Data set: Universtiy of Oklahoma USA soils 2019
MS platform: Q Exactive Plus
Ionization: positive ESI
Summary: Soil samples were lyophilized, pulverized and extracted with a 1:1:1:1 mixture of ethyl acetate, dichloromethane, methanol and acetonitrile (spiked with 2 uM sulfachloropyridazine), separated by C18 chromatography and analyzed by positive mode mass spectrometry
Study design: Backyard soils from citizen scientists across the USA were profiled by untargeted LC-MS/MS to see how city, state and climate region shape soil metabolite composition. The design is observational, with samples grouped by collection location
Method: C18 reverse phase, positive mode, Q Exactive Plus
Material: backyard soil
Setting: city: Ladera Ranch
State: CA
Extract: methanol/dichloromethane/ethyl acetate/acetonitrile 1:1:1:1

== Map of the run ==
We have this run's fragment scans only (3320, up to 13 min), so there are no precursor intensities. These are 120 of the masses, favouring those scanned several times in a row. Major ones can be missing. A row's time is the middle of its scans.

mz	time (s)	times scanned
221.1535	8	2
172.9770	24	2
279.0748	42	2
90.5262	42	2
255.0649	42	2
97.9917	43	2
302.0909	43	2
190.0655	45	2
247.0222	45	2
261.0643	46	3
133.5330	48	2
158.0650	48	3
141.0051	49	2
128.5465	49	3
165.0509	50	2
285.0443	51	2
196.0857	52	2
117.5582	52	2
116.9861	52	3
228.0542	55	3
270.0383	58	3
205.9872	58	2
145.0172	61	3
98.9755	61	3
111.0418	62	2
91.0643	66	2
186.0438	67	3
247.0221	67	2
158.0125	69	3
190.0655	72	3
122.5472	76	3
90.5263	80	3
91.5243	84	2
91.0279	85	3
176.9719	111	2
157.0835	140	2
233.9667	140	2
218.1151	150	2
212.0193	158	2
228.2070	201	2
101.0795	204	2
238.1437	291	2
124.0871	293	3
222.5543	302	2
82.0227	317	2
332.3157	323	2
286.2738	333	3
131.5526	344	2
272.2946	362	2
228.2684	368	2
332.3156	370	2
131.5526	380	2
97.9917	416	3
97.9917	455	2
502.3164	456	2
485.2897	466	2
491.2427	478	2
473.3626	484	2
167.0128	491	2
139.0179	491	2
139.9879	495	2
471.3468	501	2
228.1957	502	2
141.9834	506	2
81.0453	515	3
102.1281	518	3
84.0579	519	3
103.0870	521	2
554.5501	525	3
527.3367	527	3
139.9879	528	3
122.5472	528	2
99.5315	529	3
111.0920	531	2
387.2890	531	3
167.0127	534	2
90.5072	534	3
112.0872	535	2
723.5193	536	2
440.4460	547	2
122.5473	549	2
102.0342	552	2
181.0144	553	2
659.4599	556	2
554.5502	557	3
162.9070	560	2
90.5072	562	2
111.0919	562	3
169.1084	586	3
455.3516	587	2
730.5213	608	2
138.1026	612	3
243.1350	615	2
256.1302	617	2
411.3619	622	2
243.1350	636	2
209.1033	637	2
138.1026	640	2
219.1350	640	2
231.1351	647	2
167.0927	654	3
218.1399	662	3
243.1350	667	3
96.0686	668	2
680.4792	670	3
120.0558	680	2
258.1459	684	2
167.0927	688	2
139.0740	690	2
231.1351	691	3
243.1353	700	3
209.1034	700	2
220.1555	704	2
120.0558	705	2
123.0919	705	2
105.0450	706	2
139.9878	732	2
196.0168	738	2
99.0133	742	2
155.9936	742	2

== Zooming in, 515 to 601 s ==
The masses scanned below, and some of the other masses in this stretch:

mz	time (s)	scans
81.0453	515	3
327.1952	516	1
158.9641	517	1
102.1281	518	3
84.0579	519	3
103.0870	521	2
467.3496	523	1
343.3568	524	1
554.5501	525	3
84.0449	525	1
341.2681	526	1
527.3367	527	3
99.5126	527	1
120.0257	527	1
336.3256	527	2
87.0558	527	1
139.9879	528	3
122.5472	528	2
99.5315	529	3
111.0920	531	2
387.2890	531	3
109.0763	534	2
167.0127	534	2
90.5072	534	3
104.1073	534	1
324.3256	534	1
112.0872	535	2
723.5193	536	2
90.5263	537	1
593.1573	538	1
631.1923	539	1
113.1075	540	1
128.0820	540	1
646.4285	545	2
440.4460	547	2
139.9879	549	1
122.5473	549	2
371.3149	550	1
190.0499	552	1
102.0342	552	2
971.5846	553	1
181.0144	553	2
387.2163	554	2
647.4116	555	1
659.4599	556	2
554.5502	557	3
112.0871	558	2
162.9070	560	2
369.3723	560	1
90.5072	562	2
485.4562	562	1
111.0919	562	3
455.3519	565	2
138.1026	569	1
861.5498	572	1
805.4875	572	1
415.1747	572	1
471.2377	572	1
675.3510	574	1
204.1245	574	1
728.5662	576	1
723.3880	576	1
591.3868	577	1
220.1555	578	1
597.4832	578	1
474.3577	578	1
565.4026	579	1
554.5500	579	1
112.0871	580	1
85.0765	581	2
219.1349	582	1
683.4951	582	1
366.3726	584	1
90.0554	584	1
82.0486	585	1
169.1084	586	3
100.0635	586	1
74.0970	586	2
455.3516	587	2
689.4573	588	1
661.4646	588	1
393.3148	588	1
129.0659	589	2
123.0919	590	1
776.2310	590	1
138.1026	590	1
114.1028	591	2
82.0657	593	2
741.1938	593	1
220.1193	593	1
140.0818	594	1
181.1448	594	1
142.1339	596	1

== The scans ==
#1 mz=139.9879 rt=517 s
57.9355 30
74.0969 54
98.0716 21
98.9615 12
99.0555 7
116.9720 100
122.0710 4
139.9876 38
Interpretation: Reads as inorganic or metal-containing ion. A better scan would help confirm this.

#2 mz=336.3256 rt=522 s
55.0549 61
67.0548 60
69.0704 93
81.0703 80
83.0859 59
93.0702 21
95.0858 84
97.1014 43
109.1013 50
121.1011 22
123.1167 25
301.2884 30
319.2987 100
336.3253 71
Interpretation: Tentatively the lipid FA 22:2 amide (C22H41NO, [M+H]+).
Annotated peaks: 55.0549 C4H7+; 67.0548 C5H7+; 69.0704 C5H9+; 81.0703 C6H9+; 83.0859 C6H11+; 93.0702 C7H9+; 95.0858 C7H11+; 97.1014 C7H13+; 109.1013 C8H13+; 121.1011 C9H13+; 123.1167 C9H15+; 301.2884 C22H37+; 319.2987 C22H39O+; 336.3253 C22H42NO+ (precursor)

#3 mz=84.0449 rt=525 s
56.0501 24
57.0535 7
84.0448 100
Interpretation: Composition C4H6NO+; not identified further. A better scan would help confirm this.
Annotated peaks: 56.0501 C3H6N+; 84.0448 C4H6NO+ (precursor)

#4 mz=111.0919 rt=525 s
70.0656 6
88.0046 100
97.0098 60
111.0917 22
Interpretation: Composition C6H11N2+; not identified further. A better scan would help confirm this. Much of the strong signal is not assigned to this ion.

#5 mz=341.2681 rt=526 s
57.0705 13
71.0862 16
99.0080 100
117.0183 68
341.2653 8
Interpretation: [M+H]+ of C20H36O4, probably Bis(2-ethylhexyl), CCCCC(CC)COC(=O)C=CC(=O)OCC(CC)CCCC.
Structure candidates for C20H36O4 [M+H]+, most likely first: Bis(2-ethylhexyl), CCCCC(CC)COC(=O)C=CC(=O)OCC(CC)CCCC, p=0.79; none of these, p=0.21
Annotated peaks: 57.0705 C4H9+ from *CCCC; 71.0862 C5H11+; 99.0080 C4H3O3+; 117.0183 C4H5O4+; 341.2653 C20H37O4+ (precursor)

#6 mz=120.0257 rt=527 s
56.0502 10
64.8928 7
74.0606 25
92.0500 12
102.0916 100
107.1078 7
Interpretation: No confident match or formula.

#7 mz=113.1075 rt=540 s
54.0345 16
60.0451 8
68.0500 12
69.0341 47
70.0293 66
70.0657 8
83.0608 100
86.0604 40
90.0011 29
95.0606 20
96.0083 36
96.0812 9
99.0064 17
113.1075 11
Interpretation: Likely formula C6H12N2 ([M+H]+, ion C6H13N2+).

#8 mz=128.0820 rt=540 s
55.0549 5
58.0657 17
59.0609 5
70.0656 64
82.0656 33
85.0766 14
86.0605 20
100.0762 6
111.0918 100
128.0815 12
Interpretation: Best ion formula, uncertain: C5H10N3O+.

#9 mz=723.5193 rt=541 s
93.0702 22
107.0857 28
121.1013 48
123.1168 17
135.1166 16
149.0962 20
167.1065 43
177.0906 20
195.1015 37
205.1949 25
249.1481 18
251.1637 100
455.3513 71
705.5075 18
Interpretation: Precursor loses H2O to 705.5075. Tentative formulas, best first: C38H76O10P+ 0.54; C45H71O7+ 0.44. Top candidate: [M+H]+ of C38H75O10P. Assuming C38H76O10P+: peaks explained: 705.5075 C38H74O9P+, 455.3513 C23H52O6P+, 251.1637 C15H23O3+, 249.1481 C15H21O3+, 205.1949 C15H25+, 195.1015 C11H15O3+, 177.0906 C11H13O2+, 167.1065 C10H15O2+, 149.0962 C10H13O+, 135.1166 C10H15+, 123.1168 C9H15+, 121.1013 C9H13+, 107.0857 C8H11+, 93.0702 C7H9+.

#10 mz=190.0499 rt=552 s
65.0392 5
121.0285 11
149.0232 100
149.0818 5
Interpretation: Composition C10H8NO3+; not identified further.
Annotated peaks: 65.0392 C5H5+; 121.0285 C7H5O2+; 149.0232 C8H5O3+

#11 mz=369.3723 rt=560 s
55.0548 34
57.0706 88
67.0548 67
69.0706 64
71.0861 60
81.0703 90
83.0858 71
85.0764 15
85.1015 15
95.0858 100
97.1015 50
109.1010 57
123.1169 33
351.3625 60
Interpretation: Likely formula C24H48O2 ([M+H]+, ion C24H49O2+). Likely class: Fatty Acyls.
Annotated peaks: 55.0548 C4H7+; 57.0706 C4H9+; 67.0548 C5H7+; 69.0706 C5H9+; 71.0861 C5H11+; 81.0703 C6H9+; 83.0858 C6H11+; 85.1015 C6H13+; 95.0858 C7H11+; 97.1015 C7H13+; 109.1010 C8H13+; 123.1169 C9H15+; 351.3625 C24H47O+

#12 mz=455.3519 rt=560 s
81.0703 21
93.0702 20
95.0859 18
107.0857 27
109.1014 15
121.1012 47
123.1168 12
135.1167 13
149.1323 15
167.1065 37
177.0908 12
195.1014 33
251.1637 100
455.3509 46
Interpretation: Composition C30H47O3+; not identified further.
Structure candidates for C30H46O3 [M+H]+, most likely first: CC1=CCCC2(CC(CC(C)C)C3=C(O2)C(C)(C)C(=O)C(C)(C)C3=O)C2CC(C)(C)C2CC1, p=0.20; C=C1CCCC2(C)OC3=C(C(=O)C(C)(C)C(=O)C3(C)C)C(CC(C)C)C2CC2C1CC2(C)C, p=0.16; CC(C)CC1C2=C(OC3(C)C=C4C(C(C)C)CCC(C)C4CC13)C(C)(C)C(=O)C(C)(C)C2=O, p=0.12; C=C1CCC2C(CC(C)C)C3=C(OC2(C)CCC2C1CC2(C)C)C(C)(C)C(=O)C(C)(C)C3=O, p=0.07; none of these, p=0.45
Annotated peaks: 81.0703 C6H9+; 93.0702 C7H9+; 95.0859 C7H11+; 107.0857 C8H11+; 109.1014 C8H13+; 121.1012 C9H13+; 123.1168 C9H15+; 135.1167 C10H15+; 149.1323 C11H17+; 167.1065 C10H15O2+; 177.0908 C11H13O2+; 195.1014 C11H15O3+; 251.1637 C15H23O3+; 455.3509 C30H47O3+ (precursor)

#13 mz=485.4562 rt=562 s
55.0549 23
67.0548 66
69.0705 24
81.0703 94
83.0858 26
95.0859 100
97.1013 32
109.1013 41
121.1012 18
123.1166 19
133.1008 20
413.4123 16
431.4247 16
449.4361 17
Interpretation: Likely formula C30H60O4 ([M+H]+, ion C30H61O4+).
Structure candidates for C30H60O4 [M+H]+, most likely first: 2-[1,2,2-tris(2-hydroxyethyl)cyclodocosyl]ethanol, OCCC1(CCO)CCCCCCCCCCCCCCCCCCCCC1(CCO)CCO, p=0.26; [1,2,2-tris(hydroxymethyl)cyclohexacosyl]methanol, OCC1(CO)CCCCCCCCCCCCCCCCCCCCCCCCC1(CO)CO, p=0.05; cyclotriacontane-1,1,2,2-tetrol, OC1(O)CCCCCCCCCCCCCCCCCCCCCCCCCCCCC1(O)O, p=0.05; none of these, p=0.64
Annotated peaks: 55.0549 C4H7+; 67.0548 C5H7+; 69.0705 C5H9+; 81.0703 C6H9+; 83.0858 C6H11+; 95.0859 C7H11+; 97.1013 C7H13+; 109.1013 C8H13+; 121.1012 C9H13+; 123.1166 C9H15+; 133.1008 C10H13+; 413.4123 C30H53+; 431.4247 C30H55O+; 449.4361 C30H57O2+

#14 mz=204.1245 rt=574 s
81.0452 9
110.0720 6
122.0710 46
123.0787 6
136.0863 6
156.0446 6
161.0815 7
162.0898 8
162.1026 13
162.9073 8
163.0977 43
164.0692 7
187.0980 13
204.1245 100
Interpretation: Composition C10H14N5+; not identified further. A better scan would help confirm this.
Annotated peaks: 81.0452 C4H5N2+; 110.0720 C5H8N3+; 122.0710 C6H8N3+; 123.0787 C6H9N3+•; 136.0863 C7H10N3+; 161.0815 C8H9N4+; 162.0898 C8H10N4+•; 162.1026 C9H12N3+; 163.0977 C8H11N4+; 187.0980 C10H11N4+; 204.1245 C10H14N5+ (precursor)

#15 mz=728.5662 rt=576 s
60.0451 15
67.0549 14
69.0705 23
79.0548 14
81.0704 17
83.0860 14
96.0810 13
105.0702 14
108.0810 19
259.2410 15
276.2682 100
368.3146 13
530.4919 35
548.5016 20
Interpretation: Likely formula C41H77NO9 ([M+H]+, ion C41H78NO9+). Likely class: Sphingolipids.
Annotated peaks: 60.0451 C2H6NO+; 67.0549 C5H7+; 69.0705 C5H9+; 79.0548 C6H7+; 81.0704 C6H9+; 83.0860 C6H11+; 96.0810 C6H10N+; 105.0702 C8H9+; 108.0810 C7H10N+; 259.2410 C19H31+; 276.2682 C19H34N+; 368.3146 C22H42NO3+; 530.4919 C35H64NO2+; 548.5016 C35H66NO3+

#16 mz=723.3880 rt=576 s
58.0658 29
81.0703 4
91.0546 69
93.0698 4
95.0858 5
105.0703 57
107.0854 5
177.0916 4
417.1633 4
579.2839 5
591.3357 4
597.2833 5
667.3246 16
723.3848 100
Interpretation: Precursor loses C4H8 to 667.3246. Small ions: 107.0854 C8H11+, 105.0703 C8H9+, 95.0858 C7H11+, 93.0698 C7H9+, 91.0546 C7H7+, 81.0703 C6H9+, 58.0658 C3H8N+. Possible markers: 91.0546 (benzyl or tropylium).

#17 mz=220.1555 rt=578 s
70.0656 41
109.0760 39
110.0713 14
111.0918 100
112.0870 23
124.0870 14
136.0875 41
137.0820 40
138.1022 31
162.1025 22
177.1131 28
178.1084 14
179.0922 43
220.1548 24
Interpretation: Precursor loses C3H6 to 178.1084. Small ions: 162.1025 C9H12N3+, 138.1022 C7H12N3+, 111.0918 C6H11N2+, 109.0760 C6H9N2+, 70.0656 C4H8N+. Possible markers: 70.0656 (proline immonium).

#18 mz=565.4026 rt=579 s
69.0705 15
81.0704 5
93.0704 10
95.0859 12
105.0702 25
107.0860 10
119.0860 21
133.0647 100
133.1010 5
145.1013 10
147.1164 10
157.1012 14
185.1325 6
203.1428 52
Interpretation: [M+H]+ of C40H52O2. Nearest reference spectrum Canthaxanthin (Euglenanone), CC(C=CC=C(C)C=CC1=C(C)C(=O)CCC1(C)C)=CC=CC=C(C)C=CC=C(C)C=CC1=C(C)C(=O)CCC1(C)C; the fit is partial, so an isomer is as likely. Belongs to Lipids and lipid-like molecules / Prenol lipids.
Annotated peaks: 69.0705 C5H9+; 81.0704 C6H9+; 93.0704 C7H9+; 95.0859 C7H11+; 105.0702 C8H9+; 107.0860 C8H11+; 119.0860 C9H11+; 133.0647 C9H9O+; 133.1010 C10H13+; 145.1013 C11H13+; 147.1164 C11H15+; 157.1012 C12H13+; 185.1325 C14H17+; 203.1428 C14H19O+

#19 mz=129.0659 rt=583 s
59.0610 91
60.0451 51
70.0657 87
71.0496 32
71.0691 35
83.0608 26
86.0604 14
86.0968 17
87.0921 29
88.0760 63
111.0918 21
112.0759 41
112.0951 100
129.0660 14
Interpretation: Composition C5H9N2O2+; not identified further.
Annotated peaks: 59.0610 C2H7N2+; 60.0451 C2H6NO+; 70.0657 C4H8N+; 71.0496 C4H7O+; 83.0608 C4H7N2+; 86.0604 C4H8NO+; 129.0660 C5H9N2O2+ (precursor)

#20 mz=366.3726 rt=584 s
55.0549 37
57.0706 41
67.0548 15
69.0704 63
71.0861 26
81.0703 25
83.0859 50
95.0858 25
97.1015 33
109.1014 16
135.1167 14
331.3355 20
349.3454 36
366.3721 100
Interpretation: Likely formula C24H47NO ([M+H]+, ion C24H48NO+).
Annotated peaks: 55.0549 C4H7+; 57.0706 C4H9+; 67.0548 C5H7+; 69.0704 C5H9+; 71.0861 C5H11+; 81.0703 C6H9+; 83.0859 C6H11+; 95.0858 C7H11+; 97.1015 C7H13+; 109.1014 C8H13+; 135.1167 C10H15+; 331.3355 C24H43+; 349.3454 C24H45O+; 366.3721 C24H48NO+ (precursor)

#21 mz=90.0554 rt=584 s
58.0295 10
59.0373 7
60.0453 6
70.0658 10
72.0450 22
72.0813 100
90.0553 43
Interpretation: Best ion formula, uncertain: C3H8NO2+.

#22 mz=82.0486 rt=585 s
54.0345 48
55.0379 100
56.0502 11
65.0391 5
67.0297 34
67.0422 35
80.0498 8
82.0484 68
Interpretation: Precursor loses HCN to 55.0379.

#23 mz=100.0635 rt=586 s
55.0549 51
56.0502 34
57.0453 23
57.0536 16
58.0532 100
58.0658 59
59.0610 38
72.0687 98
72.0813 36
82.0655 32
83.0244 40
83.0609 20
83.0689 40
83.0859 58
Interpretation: Precursor loses CO to 72.0687, C2H2O to 58.0532. Small ions: 83.0609 C4H7N2+, 59.0610 C2H7N2+, 58.0658 C3H8N+, 57.0453 C2H5N2+, 56.0502 C3H6N+, 55.0549 C4H7+.

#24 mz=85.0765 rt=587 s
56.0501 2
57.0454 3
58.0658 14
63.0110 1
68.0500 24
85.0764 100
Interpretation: Likely formula C4H8N2 ([M+H]+, ion C4H9N2+).
Structure candidates for C4H8N2 [M+H]+, most likely first: 4-aminobutanenitrile, N#CCCCN, p=0.06; 2-methylpropane-1,3-diimine, CC(C=N)C=N, p=0.04; none of these, p=0.90
Annotated peaks: 56.0501 C3H6N+; 57.0454 C2H5N2+; 58.0658 C3H8N+; 68.0500 C4H6N+; 85.0764 C4H9N2+ (precursor)

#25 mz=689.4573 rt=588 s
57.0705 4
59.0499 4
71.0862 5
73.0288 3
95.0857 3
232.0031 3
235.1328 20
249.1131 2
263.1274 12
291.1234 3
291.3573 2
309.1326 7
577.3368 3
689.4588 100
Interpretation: Small ions: 95.0857 C7H11+, 73.0288 C3H5O2+, 71.0862 C5H11+, 59.0499 C3H7O+, 57.0705 C4H9+. Tentative formulas, best first: C38H66NaO9+ 0.10.

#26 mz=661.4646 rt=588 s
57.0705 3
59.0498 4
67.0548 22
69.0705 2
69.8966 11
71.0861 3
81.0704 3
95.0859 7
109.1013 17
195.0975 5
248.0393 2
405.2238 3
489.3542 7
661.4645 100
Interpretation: Best ion formula, uncertain: C37H66NaO8+.
Annotated peaks: 57.0705 C4H9+; 59.0498 C3H7O+; 67.0548 C5H7+; 69.0705 C5H9+; 71.0861 C5H11+; 81.0704 C6H9+; 95.0859 C7H11+; 109.1013 C8H13+; 405.2238 C21H34NaO6+; 489.3542 C28H50NaO5+; 661.4645 C37H66NaO8+ (precursor)

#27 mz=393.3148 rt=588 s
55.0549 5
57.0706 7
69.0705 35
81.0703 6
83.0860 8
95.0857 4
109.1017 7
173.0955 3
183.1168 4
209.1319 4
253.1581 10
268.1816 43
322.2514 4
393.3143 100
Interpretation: Tentatively Ergosta-4,6,8(14),22-tetraen-3-one, CC(C)C(C)C=CC(C)C1CCC2=C3C=CC4=CC(=O)CCC4(C)C3CCC21C (C28H40O, [M+H]+).
Structure candidates for C28H40O [M+H]+, most likely first: Ergosta-4,6,8(14),22-tetraen-3-one, CC(C)C(C)C=CC(C)C1CCC2=C3C=CC4=CC(=O)CCC4(C)C3CCC21C, p=0.66; none of these, p=0.34
Annotated peaks: 55.0549 C4H7+; 57.0706 C4H9+; 69.0705 C5H9+; 81.0703 C6H9+; 83.0860 C6H11+; 95.0857 C7H11+; 109.1017 C8H13+; 173.0955 C12H13O+; 183.1168 C14H15+; 209.1319 C16H17+; 253.1581 C18H21O+; 268.1816 C19H24O+•; 393.3143 C28H41O+ (precursor)

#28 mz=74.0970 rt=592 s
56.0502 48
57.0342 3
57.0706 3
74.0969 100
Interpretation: Best ion formula, uncertain: C4H12N+.

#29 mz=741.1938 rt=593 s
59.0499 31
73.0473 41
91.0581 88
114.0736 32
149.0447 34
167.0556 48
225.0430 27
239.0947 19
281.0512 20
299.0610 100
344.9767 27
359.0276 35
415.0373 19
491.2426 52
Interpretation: Small ions: 59.0499 C3H7O+.

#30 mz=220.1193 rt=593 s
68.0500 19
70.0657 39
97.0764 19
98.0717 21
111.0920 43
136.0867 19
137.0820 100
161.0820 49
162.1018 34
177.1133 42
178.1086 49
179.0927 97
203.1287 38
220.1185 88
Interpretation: Best ion formula, uncertain: C10H14N5O+.
Annotated peaks: 68.0500 C4H6N+; 70.0657 C4H8N+; 97.0764 C5H9N2+; 98.0717 C4H8N3+; 111.0920 C6H11N2+; 136.0867 C7H10N3+; 137.0820 C6H9N4+; 161.0820 C8H9N4+; 178.1086 C8H12N5+; 179.0927 C8H11N4O+; 220.1185 C10H14N5O+ (precursor)

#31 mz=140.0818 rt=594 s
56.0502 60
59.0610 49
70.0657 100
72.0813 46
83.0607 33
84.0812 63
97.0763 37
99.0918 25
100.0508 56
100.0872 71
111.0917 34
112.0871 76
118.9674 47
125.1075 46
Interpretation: Best ion formula, uncertain: C6H10N3O+.
Annotated peaks: 56.0502 C3H6N+; 59.0610 C2H7N2+; 70.0657 C4H8N+; 72.0813 C4H10N+; 83.0607 C4H7N2+; 84.0812 C5H10N+; 97.0763 C5H9N2+; 100.0508 C3H6N3O+; 112.0871 C5H10N3+

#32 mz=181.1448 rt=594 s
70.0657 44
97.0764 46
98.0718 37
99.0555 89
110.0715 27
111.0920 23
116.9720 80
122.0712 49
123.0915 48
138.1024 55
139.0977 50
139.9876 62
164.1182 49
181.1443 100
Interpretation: Best ion formula, uncertain: C9H17N4+.
Annotated peaks: 70.0657 C4H8N+; 97.0764 C5H9N2+; 98.0718 C4H8N3+; 110.0715 C5H8N3+; 111.0920 C6H11N2+; 122.0712 C6H8N3+; 123.0915 C7H11N2+; 138.1024 C7H12N3+; 139.0977 C6H11N4+; 164.1182 C9H14N3+; 181.1443 C9H17N4+ (precursor)

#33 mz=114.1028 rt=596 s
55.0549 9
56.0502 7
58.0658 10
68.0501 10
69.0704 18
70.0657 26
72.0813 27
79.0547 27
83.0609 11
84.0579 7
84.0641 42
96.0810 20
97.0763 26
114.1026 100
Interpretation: Best ion formula, uncertain: C5H12N3+.

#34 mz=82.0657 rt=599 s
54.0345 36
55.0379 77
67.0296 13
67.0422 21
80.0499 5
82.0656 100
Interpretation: Best ion formula, uncertain: C5H8N+. May be an in-source fragment.

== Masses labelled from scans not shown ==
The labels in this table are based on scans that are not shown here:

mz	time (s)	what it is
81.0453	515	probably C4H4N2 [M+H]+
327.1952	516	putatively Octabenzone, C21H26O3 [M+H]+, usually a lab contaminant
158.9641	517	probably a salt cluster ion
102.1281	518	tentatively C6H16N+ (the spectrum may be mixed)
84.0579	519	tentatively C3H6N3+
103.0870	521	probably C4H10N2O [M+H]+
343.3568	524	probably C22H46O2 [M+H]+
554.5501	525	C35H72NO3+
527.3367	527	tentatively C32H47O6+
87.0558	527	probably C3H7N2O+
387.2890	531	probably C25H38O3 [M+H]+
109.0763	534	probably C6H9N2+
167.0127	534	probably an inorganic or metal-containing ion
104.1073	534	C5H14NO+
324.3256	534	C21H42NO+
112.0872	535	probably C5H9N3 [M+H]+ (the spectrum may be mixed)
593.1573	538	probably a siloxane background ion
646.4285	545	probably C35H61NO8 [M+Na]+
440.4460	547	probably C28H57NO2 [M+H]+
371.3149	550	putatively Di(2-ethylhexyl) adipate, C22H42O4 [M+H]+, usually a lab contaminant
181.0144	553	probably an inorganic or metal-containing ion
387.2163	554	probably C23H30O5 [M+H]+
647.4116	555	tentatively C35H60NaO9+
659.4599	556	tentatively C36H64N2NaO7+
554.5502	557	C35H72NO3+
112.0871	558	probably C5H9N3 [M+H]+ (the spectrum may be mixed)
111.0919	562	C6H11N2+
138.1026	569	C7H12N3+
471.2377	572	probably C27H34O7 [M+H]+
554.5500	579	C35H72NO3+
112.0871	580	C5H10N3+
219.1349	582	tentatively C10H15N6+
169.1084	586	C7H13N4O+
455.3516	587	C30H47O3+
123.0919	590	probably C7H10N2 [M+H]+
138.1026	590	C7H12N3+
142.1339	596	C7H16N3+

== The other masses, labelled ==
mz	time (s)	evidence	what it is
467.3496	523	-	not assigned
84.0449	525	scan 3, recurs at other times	probably C4H6NO+ (perhaps background, or a peak's tail)
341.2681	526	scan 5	likely Bis(2-ethylhexyl), C20H36O4 [M+H]+, usually a lab contaminant
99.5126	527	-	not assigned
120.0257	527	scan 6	not assigned
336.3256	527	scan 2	tentatively FA 22:2 amide, C22H41NO [M+H]+, usually a lab contaminant
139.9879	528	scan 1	probably an inorganic or metal-containing ion
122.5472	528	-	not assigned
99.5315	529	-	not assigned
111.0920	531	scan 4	probably C6H11N2+ (the spectrum may be mixed)
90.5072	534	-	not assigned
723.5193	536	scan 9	not assigned
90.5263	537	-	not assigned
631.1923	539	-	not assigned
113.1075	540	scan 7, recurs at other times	probably C6H12N2 [M+H]+ (perhaps background, or a peak's tail)
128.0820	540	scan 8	tentatively C5H10N3O+
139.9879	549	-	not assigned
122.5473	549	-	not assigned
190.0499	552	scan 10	C10H8NO3+
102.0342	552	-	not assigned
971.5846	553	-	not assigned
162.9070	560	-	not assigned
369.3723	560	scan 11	probably C24H48O2 [M+H]+
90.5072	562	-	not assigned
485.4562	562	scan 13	probably C30H60O4 [M+H]+
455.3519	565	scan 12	C30H47O3+
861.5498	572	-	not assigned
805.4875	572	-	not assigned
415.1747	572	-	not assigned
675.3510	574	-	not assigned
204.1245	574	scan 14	probably C10H14N5+
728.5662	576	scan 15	probably C41H77NO9 [M+H]+
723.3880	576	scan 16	not assigned
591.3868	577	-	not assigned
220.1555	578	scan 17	not assigned
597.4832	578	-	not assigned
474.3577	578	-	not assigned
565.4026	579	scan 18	tentatively Canthaxanthin (Euglenanone) or an isomer, C40H52O2 [M+H]+
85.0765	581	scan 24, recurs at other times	probably C4H8N2 [M+H]+ (perhaps background, or a peak's tail)
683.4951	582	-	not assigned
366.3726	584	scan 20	probably C24H47NO [M+H]+
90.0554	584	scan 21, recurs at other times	tentatively C3H8NO2+ (perhaps background, or a peak's tail)
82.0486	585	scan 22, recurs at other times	not assigned (perhaps background, or a peak's tail)
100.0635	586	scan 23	not assigned
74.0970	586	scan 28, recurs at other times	tentatively C4H12N+ (perhaps background, or a peak's tail)
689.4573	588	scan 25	not assigned
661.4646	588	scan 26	tentatively C37H66NaO8+
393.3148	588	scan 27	tentatively Ergosta-4,6,8(14),22-tetraen-3-one, C28H40O [M+H]+
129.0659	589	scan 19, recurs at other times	C5H9N2O2+ (perhaps background, or a peak's tail)
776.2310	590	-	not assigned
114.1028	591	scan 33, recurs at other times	tentatively C5H12N3+ (perhaps background, or a peak's tail)
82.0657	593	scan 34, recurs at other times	tentatively C5H8N+ (perhaps background, or a peak's tail)
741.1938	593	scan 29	not assigned
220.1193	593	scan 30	tentatively C10H14N5O+
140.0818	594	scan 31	tentatively C6H10N3O+
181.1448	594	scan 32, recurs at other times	tentatively C9H17N4+ (perhaps background, or a peak's tail)